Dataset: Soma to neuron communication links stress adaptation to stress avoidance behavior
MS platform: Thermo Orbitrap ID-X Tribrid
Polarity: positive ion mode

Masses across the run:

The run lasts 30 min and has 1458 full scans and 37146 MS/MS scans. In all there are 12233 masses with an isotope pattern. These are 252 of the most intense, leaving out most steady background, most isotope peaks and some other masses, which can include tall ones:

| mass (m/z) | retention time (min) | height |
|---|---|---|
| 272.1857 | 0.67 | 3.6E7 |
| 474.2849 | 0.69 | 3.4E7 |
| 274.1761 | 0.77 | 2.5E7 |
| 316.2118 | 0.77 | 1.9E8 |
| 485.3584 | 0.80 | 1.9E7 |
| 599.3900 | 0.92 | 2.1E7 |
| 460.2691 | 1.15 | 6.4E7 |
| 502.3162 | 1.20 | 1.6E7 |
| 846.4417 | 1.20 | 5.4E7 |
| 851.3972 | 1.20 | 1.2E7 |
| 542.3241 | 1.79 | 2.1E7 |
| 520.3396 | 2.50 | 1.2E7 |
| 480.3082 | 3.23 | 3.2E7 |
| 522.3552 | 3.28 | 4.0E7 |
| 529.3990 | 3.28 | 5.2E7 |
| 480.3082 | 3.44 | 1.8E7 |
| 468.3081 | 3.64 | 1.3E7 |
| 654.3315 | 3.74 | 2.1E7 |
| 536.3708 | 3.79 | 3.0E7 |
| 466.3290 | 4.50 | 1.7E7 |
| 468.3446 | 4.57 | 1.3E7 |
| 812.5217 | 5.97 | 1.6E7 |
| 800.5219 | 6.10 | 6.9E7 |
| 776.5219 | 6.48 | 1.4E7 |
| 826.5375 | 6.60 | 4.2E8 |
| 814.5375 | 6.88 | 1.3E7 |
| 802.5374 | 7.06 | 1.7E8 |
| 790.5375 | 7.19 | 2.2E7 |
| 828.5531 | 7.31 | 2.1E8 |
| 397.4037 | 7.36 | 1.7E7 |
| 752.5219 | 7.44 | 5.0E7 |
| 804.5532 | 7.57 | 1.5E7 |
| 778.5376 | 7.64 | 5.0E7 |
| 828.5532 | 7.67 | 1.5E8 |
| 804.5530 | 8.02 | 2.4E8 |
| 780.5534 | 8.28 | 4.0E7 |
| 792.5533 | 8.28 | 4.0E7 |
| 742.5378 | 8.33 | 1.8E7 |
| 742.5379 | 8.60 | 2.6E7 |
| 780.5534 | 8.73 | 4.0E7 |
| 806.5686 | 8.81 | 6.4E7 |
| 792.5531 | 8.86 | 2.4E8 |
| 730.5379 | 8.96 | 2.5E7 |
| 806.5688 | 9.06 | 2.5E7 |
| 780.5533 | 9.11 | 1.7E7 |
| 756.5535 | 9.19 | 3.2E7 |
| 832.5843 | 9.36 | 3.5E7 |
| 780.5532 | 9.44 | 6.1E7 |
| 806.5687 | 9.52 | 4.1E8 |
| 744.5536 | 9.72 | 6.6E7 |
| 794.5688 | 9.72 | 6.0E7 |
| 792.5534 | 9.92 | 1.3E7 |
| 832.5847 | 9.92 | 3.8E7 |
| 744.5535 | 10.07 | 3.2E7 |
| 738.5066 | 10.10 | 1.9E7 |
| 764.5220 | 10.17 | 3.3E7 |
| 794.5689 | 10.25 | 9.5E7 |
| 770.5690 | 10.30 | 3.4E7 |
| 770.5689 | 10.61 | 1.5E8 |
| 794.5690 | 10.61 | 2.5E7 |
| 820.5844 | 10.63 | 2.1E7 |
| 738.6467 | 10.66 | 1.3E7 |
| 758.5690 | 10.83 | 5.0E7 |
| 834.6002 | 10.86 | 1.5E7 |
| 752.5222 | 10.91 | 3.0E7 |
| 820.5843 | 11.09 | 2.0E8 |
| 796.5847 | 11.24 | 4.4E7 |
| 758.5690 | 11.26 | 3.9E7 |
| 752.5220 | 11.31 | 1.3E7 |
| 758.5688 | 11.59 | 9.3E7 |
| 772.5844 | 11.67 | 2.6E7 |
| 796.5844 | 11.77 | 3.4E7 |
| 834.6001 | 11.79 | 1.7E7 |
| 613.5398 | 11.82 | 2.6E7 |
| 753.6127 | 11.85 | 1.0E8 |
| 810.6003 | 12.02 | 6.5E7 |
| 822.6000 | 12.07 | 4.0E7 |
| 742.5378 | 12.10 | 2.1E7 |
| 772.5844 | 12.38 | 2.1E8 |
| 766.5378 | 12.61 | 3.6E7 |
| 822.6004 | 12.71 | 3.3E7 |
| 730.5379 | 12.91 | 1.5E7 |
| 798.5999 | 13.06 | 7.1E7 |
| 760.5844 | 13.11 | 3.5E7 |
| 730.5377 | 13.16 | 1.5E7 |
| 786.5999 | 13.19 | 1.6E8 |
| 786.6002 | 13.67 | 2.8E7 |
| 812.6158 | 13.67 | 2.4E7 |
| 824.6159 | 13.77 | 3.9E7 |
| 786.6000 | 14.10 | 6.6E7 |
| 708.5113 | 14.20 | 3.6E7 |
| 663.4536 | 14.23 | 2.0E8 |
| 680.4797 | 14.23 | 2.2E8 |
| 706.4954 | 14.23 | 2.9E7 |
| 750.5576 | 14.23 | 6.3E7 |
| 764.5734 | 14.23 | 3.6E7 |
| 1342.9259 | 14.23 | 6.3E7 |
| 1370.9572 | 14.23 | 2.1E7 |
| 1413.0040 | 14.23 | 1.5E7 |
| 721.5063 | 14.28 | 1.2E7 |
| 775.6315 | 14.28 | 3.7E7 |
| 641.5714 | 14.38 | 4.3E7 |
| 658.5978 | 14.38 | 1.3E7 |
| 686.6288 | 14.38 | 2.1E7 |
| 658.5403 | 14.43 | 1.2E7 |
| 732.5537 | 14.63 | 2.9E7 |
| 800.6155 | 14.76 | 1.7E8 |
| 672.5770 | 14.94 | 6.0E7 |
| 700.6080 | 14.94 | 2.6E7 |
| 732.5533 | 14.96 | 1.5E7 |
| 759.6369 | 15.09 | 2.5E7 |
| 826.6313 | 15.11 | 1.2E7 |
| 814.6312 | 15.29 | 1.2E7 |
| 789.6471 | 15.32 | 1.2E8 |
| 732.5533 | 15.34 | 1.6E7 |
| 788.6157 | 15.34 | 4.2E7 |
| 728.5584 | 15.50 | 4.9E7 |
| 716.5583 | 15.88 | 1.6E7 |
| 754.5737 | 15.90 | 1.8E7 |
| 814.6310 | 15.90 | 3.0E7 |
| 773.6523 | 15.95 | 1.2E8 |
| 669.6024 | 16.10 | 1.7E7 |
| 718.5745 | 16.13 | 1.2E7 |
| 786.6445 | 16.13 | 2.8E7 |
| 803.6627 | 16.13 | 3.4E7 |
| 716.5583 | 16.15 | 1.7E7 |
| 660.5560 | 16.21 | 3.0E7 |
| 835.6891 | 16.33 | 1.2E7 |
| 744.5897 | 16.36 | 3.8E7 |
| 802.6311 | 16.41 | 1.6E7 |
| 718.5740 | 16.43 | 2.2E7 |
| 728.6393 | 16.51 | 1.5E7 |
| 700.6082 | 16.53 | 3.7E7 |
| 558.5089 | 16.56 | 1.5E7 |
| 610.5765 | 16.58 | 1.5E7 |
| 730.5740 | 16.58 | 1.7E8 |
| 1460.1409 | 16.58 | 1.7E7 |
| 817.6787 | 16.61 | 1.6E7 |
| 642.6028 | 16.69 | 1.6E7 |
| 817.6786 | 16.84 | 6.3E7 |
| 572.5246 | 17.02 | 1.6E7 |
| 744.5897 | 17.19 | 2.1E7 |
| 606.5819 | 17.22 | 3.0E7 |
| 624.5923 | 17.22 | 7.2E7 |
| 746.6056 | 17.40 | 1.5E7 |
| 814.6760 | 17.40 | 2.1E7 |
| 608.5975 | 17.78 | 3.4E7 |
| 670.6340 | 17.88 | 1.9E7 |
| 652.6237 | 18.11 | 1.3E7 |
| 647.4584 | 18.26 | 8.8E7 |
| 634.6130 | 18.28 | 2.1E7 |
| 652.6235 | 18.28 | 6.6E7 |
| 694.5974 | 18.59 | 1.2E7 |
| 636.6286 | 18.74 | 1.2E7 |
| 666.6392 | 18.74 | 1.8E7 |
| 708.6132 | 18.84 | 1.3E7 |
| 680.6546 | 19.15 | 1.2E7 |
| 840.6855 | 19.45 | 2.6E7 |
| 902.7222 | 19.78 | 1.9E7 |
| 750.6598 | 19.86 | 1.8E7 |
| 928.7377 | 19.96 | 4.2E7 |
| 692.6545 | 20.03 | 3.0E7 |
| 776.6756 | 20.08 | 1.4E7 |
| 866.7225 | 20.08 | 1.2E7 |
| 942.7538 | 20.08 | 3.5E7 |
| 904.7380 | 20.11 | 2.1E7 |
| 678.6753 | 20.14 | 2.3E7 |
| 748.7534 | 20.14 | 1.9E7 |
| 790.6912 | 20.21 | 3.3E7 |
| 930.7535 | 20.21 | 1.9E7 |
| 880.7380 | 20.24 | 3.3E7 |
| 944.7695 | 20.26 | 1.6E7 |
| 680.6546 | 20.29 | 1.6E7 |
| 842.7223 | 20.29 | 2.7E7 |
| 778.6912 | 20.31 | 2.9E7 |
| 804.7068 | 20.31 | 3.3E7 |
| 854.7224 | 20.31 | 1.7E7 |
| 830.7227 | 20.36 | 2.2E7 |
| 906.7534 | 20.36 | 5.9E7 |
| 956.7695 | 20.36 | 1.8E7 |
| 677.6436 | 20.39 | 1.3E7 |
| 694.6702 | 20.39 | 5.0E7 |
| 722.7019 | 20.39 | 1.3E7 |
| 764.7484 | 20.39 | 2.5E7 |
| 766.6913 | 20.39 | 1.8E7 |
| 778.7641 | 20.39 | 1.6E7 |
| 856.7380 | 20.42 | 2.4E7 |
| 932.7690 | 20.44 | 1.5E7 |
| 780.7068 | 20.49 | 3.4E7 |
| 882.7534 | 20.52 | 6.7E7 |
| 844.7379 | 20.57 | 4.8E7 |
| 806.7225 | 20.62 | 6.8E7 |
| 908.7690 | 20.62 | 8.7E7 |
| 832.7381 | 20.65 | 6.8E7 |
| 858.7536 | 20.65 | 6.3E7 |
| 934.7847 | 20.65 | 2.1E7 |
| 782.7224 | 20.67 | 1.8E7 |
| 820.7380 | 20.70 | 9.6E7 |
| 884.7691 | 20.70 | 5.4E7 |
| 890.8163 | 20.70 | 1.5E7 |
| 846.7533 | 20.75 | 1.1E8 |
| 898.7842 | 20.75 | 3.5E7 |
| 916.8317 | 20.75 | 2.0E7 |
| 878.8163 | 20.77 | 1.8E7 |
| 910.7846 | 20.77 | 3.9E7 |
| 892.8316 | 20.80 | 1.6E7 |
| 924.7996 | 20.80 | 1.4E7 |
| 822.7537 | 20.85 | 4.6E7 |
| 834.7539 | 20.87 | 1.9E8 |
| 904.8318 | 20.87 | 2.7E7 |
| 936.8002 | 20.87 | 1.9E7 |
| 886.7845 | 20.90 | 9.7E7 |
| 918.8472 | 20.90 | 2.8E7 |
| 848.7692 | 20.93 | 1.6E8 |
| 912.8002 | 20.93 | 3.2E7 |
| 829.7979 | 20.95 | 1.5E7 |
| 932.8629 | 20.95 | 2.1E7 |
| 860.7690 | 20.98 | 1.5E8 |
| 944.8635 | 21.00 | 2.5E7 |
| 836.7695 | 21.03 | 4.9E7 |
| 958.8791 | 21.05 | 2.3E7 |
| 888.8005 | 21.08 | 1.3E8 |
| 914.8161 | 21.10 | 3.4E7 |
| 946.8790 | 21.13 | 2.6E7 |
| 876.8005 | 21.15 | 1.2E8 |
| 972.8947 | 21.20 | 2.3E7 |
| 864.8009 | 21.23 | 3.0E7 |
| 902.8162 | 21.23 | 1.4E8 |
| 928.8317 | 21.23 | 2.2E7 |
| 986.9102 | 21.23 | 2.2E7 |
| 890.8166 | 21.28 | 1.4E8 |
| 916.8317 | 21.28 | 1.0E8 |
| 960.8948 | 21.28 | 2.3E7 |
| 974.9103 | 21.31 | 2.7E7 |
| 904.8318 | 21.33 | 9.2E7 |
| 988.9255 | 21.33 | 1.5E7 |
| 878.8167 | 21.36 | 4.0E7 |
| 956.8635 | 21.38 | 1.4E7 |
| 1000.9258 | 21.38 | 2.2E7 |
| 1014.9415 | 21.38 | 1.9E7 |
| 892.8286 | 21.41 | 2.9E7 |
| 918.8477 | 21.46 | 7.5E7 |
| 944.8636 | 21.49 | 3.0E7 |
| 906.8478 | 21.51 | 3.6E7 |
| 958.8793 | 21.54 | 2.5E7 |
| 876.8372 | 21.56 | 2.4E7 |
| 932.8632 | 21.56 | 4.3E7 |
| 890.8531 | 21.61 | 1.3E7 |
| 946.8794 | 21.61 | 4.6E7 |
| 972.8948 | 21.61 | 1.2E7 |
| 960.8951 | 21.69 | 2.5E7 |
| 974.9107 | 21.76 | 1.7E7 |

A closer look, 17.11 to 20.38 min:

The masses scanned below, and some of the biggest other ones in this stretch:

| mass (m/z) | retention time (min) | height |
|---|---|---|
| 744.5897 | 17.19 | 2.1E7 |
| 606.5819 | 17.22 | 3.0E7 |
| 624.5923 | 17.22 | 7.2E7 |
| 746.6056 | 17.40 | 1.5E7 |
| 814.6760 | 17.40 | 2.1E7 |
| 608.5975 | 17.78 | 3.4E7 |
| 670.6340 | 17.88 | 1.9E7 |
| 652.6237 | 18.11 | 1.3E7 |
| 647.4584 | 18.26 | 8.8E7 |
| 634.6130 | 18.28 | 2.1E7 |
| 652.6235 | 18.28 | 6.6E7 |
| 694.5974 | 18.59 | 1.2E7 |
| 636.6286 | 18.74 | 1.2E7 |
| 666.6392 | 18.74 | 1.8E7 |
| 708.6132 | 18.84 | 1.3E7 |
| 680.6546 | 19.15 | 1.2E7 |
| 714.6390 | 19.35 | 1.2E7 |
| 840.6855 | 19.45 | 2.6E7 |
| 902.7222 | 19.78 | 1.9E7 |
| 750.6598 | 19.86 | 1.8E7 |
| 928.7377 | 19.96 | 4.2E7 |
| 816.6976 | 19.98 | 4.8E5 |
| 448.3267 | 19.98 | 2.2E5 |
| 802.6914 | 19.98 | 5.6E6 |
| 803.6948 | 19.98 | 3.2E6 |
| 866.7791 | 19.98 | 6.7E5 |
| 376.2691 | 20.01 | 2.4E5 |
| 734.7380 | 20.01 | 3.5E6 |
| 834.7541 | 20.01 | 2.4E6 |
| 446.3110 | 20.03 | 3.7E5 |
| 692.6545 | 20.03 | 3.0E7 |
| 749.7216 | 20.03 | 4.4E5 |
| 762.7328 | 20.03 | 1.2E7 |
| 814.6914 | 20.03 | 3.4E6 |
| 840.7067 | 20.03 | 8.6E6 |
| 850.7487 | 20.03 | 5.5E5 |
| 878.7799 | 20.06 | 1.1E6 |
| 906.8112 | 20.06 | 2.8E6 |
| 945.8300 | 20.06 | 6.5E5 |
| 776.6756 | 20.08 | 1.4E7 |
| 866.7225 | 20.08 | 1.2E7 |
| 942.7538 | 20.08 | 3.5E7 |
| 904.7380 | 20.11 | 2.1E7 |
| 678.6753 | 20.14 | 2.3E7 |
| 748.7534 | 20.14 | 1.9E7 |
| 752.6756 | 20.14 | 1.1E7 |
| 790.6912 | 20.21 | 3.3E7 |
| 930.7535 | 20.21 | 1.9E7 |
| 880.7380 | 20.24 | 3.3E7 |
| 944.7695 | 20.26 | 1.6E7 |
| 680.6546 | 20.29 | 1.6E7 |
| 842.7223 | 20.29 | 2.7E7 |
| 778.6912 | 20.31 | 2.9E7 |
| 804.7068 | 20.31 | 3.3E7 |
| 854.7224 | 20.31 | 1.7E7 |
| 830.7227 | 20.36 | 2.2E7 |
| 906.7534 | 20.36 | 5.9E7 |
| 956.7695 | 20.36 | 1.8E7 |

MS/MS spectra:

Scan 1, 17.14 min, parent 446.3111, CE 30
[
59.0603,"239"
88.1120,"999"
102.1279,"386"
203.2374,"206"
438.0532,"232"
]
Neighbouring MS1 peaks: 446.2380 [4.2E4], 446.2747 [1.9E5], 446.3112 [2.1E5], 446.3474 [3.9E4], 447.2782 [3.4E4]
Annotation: By mass alone: 102.1279 C6H16N+, 88.1120 C5H14N+, 59.0603 C2H7N2+. The spectrum may be mixed.

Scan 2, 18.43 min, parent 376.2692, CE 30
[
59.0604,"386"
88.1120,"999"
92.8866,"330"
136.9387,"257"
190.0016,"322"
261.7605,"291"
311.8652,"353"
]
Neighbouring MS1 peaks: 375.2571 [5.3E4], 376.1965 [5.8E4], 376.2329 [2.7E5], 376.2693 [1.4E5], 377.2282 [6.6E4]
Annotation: Best ion formula, uncertain: C19H38NO6+. This scan alone may not settle the call. Much of the strong signal is not assigned to this ion. The spectrum may be mixed.

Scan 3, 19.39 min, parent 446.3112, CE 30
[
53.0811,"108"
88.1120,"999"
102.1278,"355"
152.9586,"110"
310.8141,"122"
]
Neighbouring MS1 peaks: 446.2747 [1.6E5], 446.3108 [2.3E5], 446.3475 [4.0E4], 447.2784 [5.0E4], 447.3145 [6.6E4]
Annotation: Best ion formula, uncertain: C23H44NO7+. This scan alone may not settle the call. The spectrum may be mixed.
Peak formulas, by exact mass: m/z 102.1278 C6H16N+; m/z 88.1120 C5H14N+

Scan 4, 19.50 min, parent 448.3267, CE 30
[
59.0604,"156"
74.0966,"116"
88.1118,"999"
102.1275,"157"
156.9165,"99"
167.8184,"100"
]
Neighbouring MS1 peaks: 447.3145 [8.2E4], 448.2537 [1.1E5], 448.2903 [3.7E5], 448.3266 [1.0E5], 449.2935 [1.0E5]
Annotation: By mass alone: 102.1275 C6H16N+, 88.1118 C5H14N+, 74.0966 C4H12N+, 59.0604 C2H7N2+. The spectrum may be mixed.

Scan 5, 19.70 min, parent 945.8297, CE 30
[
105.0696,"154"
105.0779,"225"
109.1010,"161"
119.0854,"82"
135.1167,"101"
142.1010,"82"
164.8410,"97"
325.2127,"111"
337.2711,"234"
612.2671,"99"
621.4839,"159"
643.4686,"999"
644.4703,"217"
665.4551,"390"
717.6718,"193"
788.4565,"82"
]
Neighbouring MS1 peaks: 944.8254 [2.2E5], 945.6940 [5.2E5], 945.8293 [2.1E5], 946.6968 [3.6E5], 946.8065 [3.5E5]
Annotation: Best ion formula, uncertain: C59H110NO7+. The selected precursor is its M+1 isotope peak. The spectrum may be mixed.

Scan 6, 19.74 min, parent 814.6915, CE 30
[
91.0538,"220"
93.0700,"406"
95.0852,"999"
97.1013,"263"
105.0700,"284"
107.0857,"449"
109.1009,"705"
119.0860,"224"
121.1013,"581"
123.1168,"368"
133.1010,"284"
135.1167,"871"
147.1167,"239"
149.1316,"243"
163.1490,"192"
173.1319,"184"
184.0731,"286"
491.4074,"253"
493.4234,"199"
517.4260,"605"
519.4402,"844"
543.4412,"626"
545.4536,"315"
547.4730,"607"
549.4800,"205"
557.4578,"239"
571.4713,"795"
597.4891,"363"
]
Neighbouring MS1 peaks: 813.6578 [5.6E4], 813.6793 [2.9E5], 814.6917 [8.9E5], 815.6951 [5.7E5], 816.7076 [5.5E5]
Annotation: Level 3: TG 48:5 | C51H88O6 | [M+NH4]+.
Peak formulas, by exact mass: m/z 571.4713 C37H63O4+; m/z 543.4412 C35H59O4+; m/z 519.4402 C33H59O4+; m/z 493.4234 C31H57O4+; m/z 491.4074 C31H55O4+; m/z 173.1319 C13H17+; m/z 149.1316 C11H17+; m/z 147.1167 C11H15+; m/z 135.1167 C10H15+; m/z 133.1010 C10H13+; m/z 123.1168 C9H15+; m/z 121.1013 C9H13+; m/z 119.0860 C9H11+; m/z 109.1009 C8H13+; m/z 107.0857 C8H11+; m/z 105.0700 C8H9+; m/z 97.1013 C7H13+; m/z 95.0852 C7H11+; m/z 93.0700 C7H9+; m/z 91.0538 C7H7+

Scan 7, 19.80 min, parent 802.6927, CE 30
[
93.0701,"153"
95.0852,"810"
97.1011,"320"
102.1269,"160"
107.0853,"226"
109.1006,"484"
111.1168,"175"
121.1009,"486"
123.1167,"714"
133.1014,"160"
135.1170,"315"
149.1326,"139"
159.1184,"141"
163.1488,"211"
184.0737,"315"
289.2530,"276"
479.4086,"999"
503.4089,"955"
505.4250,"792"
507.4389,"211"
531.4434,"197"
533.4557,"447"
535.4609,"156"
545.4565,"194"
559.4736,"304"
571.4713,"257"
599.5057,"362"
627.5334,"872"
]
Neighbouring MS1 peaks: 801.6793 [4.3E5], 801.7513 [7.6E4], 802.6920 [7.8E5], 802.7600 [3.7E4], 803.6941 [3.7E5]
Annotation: Formula only (level 4): ion C50H92NO6+; adduct uncertain.
Peak formulas, by exact mass: m/z 627.5334 C41H71O4+; m/z 571.4713 C37H63O4+; m/z 545.4565 C35H61O4+; m/z 533.4557 C34H61O4+; m/z 507.4389 C32H59O4+; m/z 505.4250 C32H57O4+; m/z 503.4089 C32H55O4+; m/z 479.4086 C30H55O4+; m/z 289.2530 C20H33O+; m/z 149.1326 C11H17+; m/z 135.1170 C10H15+; m/z 133.1014 C10H13+; m/z 123.1167 C9H15+; m/z 121.1009 C9H13+; m/z 111.1168 C8H15+; m/z 109.1006 C8H13+; m/z 107.0853 C8H11+; m/z 102.1269 C6H16N+; m/z 97.1011 C7H13+; m/z 95.0852 C7H11+; m/z 93.0701 C7H9+

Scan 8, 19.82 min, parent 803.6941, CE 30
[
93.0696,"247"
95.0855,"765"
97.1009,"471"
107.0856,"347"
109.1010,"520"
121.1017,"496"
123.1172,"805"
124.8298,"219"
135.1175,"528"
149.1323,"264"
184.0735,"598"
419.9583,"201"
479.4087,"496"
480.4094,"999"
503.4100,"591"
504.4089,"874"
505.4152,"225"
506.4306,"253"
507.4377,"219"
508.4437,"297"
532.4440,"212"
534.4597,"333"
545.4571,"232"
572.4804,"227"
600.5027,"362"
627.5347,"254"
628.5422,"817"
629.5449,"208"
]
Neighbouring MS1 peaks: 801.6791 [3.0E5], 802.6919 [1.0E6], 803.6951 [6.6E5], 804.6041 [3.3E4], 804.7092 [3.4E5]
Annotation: By mass alone: 149.1323 C11H17+, 109.1010 C8H13+, 107.0856 C8H11+, 97.1009 C7H13+, 95.0855 C7H11+, 93.0696 C7H9+.

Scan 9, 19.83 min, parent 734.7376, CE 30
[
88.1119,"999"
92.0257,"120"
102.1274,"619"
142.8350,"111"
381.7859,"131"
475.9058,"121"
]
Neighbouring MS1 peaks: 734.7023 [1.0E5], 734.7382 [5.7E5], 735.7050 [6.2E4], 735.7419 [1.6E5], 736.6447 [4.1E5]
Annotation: By mass alone: 102.1274 C6H16N+, 88.1119 C5H14N+. Tentative formulas, best first: C48H96NO3+ 0.73.

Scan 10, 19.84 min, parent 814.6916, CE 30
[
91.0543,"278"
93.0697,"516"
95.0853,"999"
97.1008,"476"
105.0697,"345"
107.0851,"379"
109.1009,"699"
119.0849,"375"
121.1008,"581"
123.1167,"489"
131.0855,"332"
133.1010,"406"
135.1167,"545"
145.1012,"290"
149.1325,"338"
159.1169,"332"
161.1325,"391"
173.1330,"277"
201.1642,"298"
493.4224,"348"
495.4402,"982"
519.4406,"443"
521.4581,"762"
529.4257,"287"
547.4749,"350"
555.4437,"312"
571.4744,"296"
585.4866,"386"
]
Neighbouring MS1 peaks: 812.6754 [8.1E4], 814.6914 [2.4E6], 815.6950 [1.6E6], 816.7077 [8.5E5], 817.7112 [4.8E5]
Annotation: Ion formula C51H92NO6+; adduct and structure open. Class: Glycerolipids.
Peak formulas, by exact mass: m/z 585.4866 C38H65O4+; m/z 521.4581 C36H59NO+•; m/z 519.4406 C33H59O4+; m/z 495.4402 C31H59O4+; m/z 201.1642 C15H21+; m/z 173.1330 C13H17+; m/z 161.1325 C12H17+; m/z 159.1169 C12H15+; m/z 149.1325 C11H17+; m/z 145.1012 C11H13+; m/z 135.1167 C10H15+; m/z 133.1010 C10H13+; m/z 131.0855 C10H11+; m/z 123.1167 C9H15+; m/z 121.1008 C9H13+; m/z 119.0849 C9H11+; m/z 109.1009 C8H13+; m/z 107.0851 C8H11+; m/z 105.0697 C8H9+; m/z 97.1008 C7H13+; m/z 95.0853 C7H11+; m/z 93.0697 C7H9+; m/z 91.0543 C7H7+

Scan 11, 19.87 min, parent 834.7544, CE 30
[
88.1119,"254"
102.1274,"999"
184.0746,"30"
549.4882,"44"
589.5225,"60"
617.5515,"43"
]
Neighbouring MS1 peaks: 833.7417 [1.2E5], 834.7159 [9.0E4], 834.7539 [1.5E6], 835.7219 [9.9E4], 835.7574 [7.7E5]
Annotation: Ion formula C52H100NO6+; adduct and structure open. Class: Glycerolipids.
Peak formulas, by exact mass: m/z 549.4882 C35H65O4+

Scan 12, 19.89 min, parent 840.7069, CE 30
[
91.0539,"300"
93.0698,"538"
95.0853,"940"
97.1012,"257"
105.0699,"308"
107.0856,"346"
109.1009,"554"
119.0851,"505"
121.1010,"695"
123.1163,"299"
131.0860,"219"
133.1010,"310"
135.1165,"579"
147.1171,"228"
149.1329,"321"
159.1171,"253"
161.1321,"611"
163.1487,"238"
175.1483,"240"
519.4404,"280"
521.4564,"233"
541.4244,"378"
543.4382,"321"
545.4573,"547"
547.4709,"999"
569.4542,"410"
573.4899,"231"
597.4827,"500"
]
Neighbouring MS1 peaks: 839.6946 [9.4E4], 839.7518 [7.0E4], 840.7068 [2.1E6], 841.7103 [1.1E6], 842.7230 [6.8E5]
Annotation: Level 3: TG 50:6 | C53H90O6 | [M+NH4]+.
Peak formulas, by exact mass: m/z 569.4542 C37H61O4+; m/z 547.4709 C35H63O4+; m/z 543.4382 C35H59O4+; m/z 541.4244 C35H57O4+; m/z 521.4564 C33H61O4+; m/z 519.4404 C33H59O4+; m/z 175.1483 C13H19+; m/z 163.1487 C12H19+; m/z 161.1321 C12H17+; m/z 159.1171 C12H15+; m/z 149.1329 C11H17+; m/z 147.1171 C11H15+; m/z 135.1165 C10H15+; m/z 133.1010 C10H13+; m/z 131.0860 C10H11+; m/z 123.1163 C9H15+; m/z 121.1010 C9H13+; m/z 119.0851 C9H11+; m/z 109.1009 C8H13+; m/z 107.0856 C8H11+; m/z 105.0699 C8H9+; m/z 97.1012 C7H13+; m/z 95.0853 C7H11+; m/z 93.0698 C7H9+; m/z 91.0539 C7H7+

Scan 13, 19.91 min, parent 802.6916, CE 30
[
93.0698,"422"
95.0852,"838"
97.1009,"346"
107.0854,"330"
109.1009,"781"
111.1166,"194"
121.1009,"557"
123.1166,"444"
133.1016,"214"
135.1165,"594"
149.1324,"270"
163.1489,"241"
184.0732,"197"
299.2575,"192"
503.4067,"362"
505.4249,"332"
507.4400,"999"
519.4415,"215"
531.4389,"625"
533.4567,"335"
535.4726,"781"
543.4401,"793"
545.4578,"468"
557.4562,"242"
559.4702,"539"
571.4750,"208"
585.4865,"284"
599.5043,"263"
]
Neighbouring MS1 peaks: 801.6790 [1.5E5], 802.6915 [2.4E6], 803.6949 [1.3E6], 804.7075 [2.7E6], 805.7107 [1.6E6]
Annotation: [M+NH4]+ of TG 47:4, C50H88O6 (rule-based lipid annotation).
Peak formulas, by exact mass: m/z 585.4865 C38H65O4+; m/z 559.4702 C36H63O4+; m/z 557.4562 C36H61O4+; m/z 543.4401 C35H59O4+; m/z 533.4567 C34H61O4+; m/z 531.4389 C34H59O4+; m/z 507.4400 C32H59O4+; m/z 505.4249 C32H57O4+; m/z 299.2575 C18H35O3+; m/z 149.1324 C11H17+; m/z 135.1165 C10H15+; m/z 133.1016 C10H13+; m/z 123.1166 C9H15+; m/z 121.1009 C9H13+; m/z 111.1166 C8H15+; m/z 109.1009 C8H13+; m/z 107.0854 C8H11+; m/z 97.1009 C7H13+; m/z 95.0852 C7H11+; m/z 93.0698 C7H9+

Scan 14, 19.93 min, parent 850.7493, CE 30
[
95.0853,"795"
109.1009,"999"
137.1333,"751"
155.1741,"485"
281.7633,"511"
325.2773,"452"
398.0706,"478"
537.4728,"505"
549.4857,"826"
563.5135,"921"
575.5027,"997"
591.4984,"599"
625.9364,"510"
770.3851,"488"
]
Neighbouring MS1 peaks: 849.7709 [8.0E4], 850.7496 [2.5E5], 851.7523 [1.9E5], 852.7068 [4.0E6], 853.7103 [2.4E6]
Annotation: Ion formula C52H100NO7+; adduct and structure open. Class: Glycerolipids. This scan alone may not settle the call.
Peak formulas, by exact mass: m/z 591.4984 C37H67O5+; m/z 575.5027 C37H67O4+; m/z 549.4857 C35H65O4+; m/z 109.1009 C8H13+; m/z 95.0853 C7H11+

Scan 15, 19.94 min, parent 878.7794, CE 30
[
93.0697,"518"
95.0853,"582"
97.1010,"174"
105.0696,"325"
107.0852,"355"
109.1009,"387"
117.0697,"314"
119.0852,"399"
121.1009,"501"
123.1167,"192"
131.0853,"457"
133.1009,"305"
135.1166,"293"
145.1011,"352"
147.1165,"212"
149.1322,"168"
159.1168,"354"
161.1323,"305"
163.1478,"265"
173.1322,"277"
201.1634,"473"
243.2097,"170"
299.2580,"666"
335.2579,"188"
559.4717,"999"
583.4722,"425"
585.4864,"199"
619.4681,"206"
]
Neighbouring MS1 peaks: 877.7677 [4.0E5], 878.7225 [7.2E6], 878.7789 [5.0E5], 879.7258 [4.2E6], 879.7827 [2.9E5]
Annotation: By mass alone: 173.1322 C13H17+, 163.1478 C12H19+, 161.1323 C12H17+, 159.1168 C12H15+, 149.1322 C11H17+, 147.1165 C11H15+, 145.1011 C11H13+, 135.1166 C10H15+, 133.1009 C10H13+, 131.0853 C10H11+, 123.1167 C9H15+, 121.1009 C9H13+, 119.0852 C9H11+, 117.0697 C9H9+, 109.1009 C8H13+, 107.0852 C8H11+, 105.0696 C8H9+, 97.1010 C7H13+, 95.0853 C7H11+, 93.0697 C7H9+. The spectrum may be mixed.

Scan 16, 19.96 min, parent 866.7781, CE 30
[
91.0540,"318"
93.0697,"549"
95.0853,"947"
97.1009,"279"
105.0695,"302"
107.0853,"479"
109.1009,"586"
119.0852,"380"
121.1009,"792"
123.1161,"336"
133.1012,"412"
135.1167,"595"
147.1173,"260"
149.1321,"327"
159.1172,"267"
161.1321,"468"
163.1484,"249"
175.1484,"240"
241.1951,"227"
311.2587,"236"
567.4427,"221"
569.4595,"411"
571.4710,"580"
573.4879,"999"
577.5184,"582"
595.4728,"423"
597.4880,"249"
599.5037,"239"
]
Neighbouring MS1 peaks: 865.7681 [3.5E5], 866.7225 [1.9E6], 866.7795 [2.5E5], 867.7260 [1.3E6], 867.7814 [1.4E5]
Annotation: By mass alone: 161.1321 C12H17+, 149.1321 C11H17+, 135.1167 C10H15+, 133.1012 C10H13+, 123.1161 C9H15+, 121.1009 C9H13+, 119.0852 C9H11+, 109.1009 C8H13+, 107.0853 C8H11+, 105.0695 C8H9+, 97.1009 C7H13+, 95.0853 C7H11+, 93.0697 C7H9+, 91.0540 C7H7+. The spectrum may be mixed.

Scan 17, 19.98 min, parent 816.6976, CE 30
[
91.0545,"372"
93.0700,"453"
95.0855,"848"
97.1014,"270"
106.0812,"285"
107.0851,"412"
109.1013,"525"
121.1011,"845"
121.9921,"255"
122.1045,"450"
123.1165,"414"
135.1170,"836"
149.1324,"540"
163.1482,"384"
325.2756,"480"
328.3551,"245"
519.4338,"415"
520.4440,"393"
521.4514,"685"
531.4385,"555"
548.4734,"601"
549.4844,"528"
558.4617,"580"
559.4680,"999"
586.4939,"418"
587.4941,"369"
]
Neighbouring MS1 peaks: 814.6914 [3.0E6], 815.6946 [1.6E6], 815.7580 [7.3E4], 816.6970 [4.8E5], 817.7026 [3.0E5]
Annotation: By mass alone: 163.1482 C12H19+, 149.1324 C11H17+, 123.1165 C9H15+, 121.1011 C9H13+, 109.1013 C8H13+, 107.0851 C8H11+, 97.1014 C7H13+, 95.0855 C7H11+, 93.0700 C7H9+.

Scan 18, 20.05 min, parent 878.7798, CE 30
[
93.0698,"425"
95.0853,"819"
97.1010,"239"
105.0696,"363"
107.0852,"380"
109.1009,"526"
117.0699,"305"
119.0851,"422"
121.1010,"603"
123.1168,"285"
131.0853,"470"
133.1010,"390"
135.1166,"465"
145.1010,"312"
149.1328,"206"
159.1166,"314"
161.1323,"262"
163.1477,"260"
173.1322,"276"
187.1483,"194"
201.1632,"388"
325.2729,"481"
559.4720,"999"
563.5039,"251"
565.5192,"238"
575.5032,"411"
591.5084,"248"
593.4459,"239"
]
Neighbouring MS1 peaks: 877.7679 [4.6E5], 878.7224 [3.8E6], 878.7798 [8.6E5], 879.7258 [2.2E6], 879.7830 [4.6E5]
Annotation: Ion formula C54H104NO7+; adduct and structure open. Class: Glycerolipids. This scan alone may not settle the call. The spectrum may be mixed.
Peak formulas, by exact mass: m/z 575.5032 C37H67O4+; m/z 565.5192 C36H69O4+; m/z 563.5039 C36H67O4+; m/z 325.2729 C20H37O3+; m/z 201.1632 C15H21+; m/z 187.1483 C14H19+; m/z 173.1322 C13H17+; m/z 163.1477 C12H19+; m/z 161.1323 C12H17+; m/z 159.1166 C12H15+; m/z 149.1328 C11H17+; m/z 145.1010 C11H13+; m/z 135.1166 C10H15+; m/z 133.1010 C10H13+; m/z 131.0853 C10H11+; m/z 123.1168 C9H15+; m/z 121.1010 C9H13+; m/z 119.0851 C9H11+; m/z 117.0699 C9H9+; m/z 109.1009 C8H13+; m/z 107.0852 C8H11+; m/z 105.0696 C8H9+; m/z 97.1010 C7H13+; m/z 95.0853 C7H11+; m/z 93.0698 C7H9+

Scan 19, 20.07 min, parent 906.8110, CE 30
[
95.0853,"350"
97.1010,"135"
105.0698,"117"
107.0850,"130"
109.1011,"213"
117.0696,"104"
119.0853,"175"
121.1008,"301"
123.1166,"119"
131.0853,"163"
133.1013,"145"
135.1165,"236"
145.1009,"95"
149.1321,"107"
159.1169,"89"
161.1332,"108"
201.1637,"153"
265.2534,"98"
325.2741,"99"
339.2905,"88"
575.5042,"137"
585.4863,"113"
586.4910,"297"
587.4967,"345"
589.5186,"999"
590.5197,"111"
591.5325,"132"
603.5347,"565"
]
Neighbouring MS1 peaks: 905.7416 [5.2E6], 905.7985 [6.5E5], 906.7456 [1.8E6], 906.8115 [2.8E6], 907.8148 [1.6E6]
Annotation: Best ion formula, uncertain: C56H108NO7+.
Peak formulas, by exact mass: m/z 603.5347 C39H71O4+; m/z 591.5325 C38H71O4+; m/z 589.5186 C38H69O4+; m/z 201.1637 C15H21+; m/z 159.1169 C12H15+; m/z 149.1321 C11H17+; m/z 145.1009 C11H13+; m/z 135.1165 C10H15+; m/z 133.1013 C10H13+; m/z 131.0853 C10H11+; m/z 123.1166 C9H15+; m/z 121.1008 C9H13+; m/z 119.0853 C9H11+; m/z 117.0696 C9H9+; m/z 109.1011 C8H13+; m/z 107.0850 C8H11+; m/z 105.0698 C8H9+; m/z 97.1010 C7H13+; m/z 95.0853 C7H11+

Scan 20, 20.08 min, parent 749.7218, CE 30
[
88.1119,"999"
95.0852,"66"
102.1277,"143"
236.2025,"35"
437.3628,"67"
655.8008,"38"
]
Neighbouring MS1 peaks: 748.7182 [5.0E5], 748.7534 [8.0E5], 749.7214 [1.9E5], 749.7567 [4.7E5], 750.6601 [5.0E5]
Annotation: By mass alone: 102.1277 C6H16N+, 95.0852 C7H11+, 88.1119 C5H14N+. The spectrum may be mixed.

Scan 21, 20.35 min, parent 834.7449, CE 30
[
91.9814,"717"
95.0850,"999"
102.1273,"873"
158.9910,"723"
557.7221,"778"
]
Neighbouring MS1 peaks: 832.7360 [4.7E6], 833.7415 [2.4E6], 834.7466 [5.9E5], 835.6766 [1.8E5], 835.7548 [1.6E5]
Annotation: Best ion formula, uncertain: C52H98NO6+. The selected precursor is its M+2 isotope peak.

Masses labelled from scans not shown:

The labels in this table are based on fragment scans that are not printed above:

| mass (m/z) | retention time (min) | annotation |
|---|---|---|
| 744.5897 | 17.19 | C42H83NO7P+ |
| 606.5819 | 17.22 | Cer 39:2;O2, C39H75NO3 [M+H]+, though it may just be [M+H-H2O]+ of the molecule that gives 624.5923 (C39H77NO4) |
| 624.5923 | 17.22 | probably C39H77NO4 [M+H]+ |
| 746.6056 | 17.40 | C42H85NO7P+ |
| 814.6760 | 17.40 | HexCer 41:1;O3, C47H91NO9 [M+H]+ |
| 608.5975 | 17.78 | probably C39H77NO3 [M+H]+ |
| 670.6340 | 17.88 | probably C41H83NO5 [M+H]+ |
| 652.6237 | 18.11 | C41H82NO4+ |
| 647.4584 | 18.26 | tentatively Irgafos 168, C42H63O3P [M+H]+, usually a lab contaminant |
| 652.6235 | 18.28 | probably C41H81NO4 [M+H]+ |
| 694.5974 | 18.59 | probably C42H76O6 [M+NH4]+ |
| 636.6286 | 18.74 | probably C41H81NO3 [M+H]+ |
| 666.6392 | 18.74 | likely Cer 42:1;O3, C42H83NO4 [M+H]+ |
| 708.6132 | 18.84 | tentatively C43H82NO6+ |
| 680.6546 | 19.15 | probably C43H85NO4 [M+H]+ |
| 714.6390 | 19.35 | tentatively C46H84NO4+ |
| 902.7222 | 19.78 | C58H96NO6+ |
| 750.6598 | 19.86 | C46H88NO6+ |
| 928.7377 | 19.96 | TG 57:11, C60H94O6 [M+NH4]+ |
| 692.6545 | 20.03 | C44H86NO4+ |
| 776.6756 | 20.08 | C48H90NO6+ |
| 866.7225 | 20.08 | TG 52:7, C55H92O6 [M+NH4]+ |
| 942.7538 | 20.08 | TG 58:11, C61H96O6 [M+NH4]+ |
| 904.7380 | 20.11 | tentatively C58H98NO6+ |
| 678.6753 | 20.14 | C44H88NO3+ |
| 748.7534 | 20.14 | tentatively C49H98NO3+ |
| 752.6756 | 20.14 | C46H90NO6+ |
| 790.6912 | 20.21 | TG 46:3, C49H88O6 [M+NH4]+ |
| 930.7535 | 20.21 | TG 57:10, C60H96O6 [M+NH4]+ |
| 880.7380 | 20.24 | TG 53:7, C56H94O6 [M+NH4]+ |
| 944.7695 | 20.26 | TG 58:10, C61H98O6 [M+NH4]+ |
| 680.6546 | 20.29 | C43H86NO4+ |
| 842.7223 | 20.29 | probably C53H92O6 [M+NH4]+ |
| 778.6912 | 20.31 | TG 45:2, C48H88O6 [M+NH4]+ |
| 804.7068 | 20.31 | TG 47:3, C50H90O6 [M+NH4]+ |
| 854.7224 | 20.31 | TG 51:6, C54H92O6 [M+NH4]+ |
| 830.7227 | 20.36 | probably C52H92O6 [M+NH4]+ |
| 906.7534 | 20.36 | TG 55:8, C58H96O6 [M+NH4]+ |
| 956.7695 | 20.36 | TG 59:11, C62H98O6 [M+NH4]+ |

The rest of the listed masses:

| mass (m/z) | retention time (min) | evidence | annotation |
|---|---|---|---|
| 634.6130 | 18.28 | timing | probably [M+H-H2O]+ of the molecule that gives 652.6235 (C41H81NO4) |
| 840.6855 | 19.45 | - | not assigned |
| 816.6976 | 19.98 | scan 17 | not assigned |
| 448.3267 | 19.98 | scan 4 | not assigned |
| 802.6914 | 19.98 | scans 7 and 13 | TG 47:4, C50H88O6 [M+NH4]+ |
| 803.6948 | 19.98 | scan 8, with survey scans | probably an isotope peak of 802.6914 |
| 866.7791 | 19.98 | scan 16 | not assigned |
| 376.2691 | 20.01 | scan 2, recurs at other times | tentatively C19H38NO6+ (the spectrum may be mixed) (perhaps background, or a peak's tail) |
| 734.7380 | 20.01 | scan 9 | not assigned |
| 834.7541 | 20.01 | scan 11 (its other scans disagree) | C52H100NO6+ |
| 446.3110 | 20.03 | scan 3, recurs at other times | tentatively C23H44NO7+ (the spectrum may be mixed) (perhaps background, or a peak's tail) |
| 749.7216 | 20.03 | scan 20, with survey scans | probably an isotope peak of 748.7184 |
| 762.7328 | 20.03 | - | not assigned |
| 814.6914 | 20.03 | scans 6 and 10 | TG 48:5, C51H88O6 [M+NH4]+ |
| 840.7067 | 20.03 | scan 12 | TG 50:6, C53H90O6 [M+NH4]+ |
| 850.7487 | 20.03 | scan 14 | probably C52H100NO7+ |
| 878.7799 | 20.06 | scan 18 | probably C54H104NO7+ (the spectrum may be mixed) |
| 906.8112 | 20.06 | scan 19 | tentatively C56H108NO7+ |
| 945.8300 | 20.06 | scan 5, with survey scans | probably an isotope peak of 944.8267 |

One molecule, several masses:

- At 18.28 min, 2 masses probably come from one molecule, C41H81NO4: 652.6235 [M+H]+ and 634.6130 [M+H-H2O]+.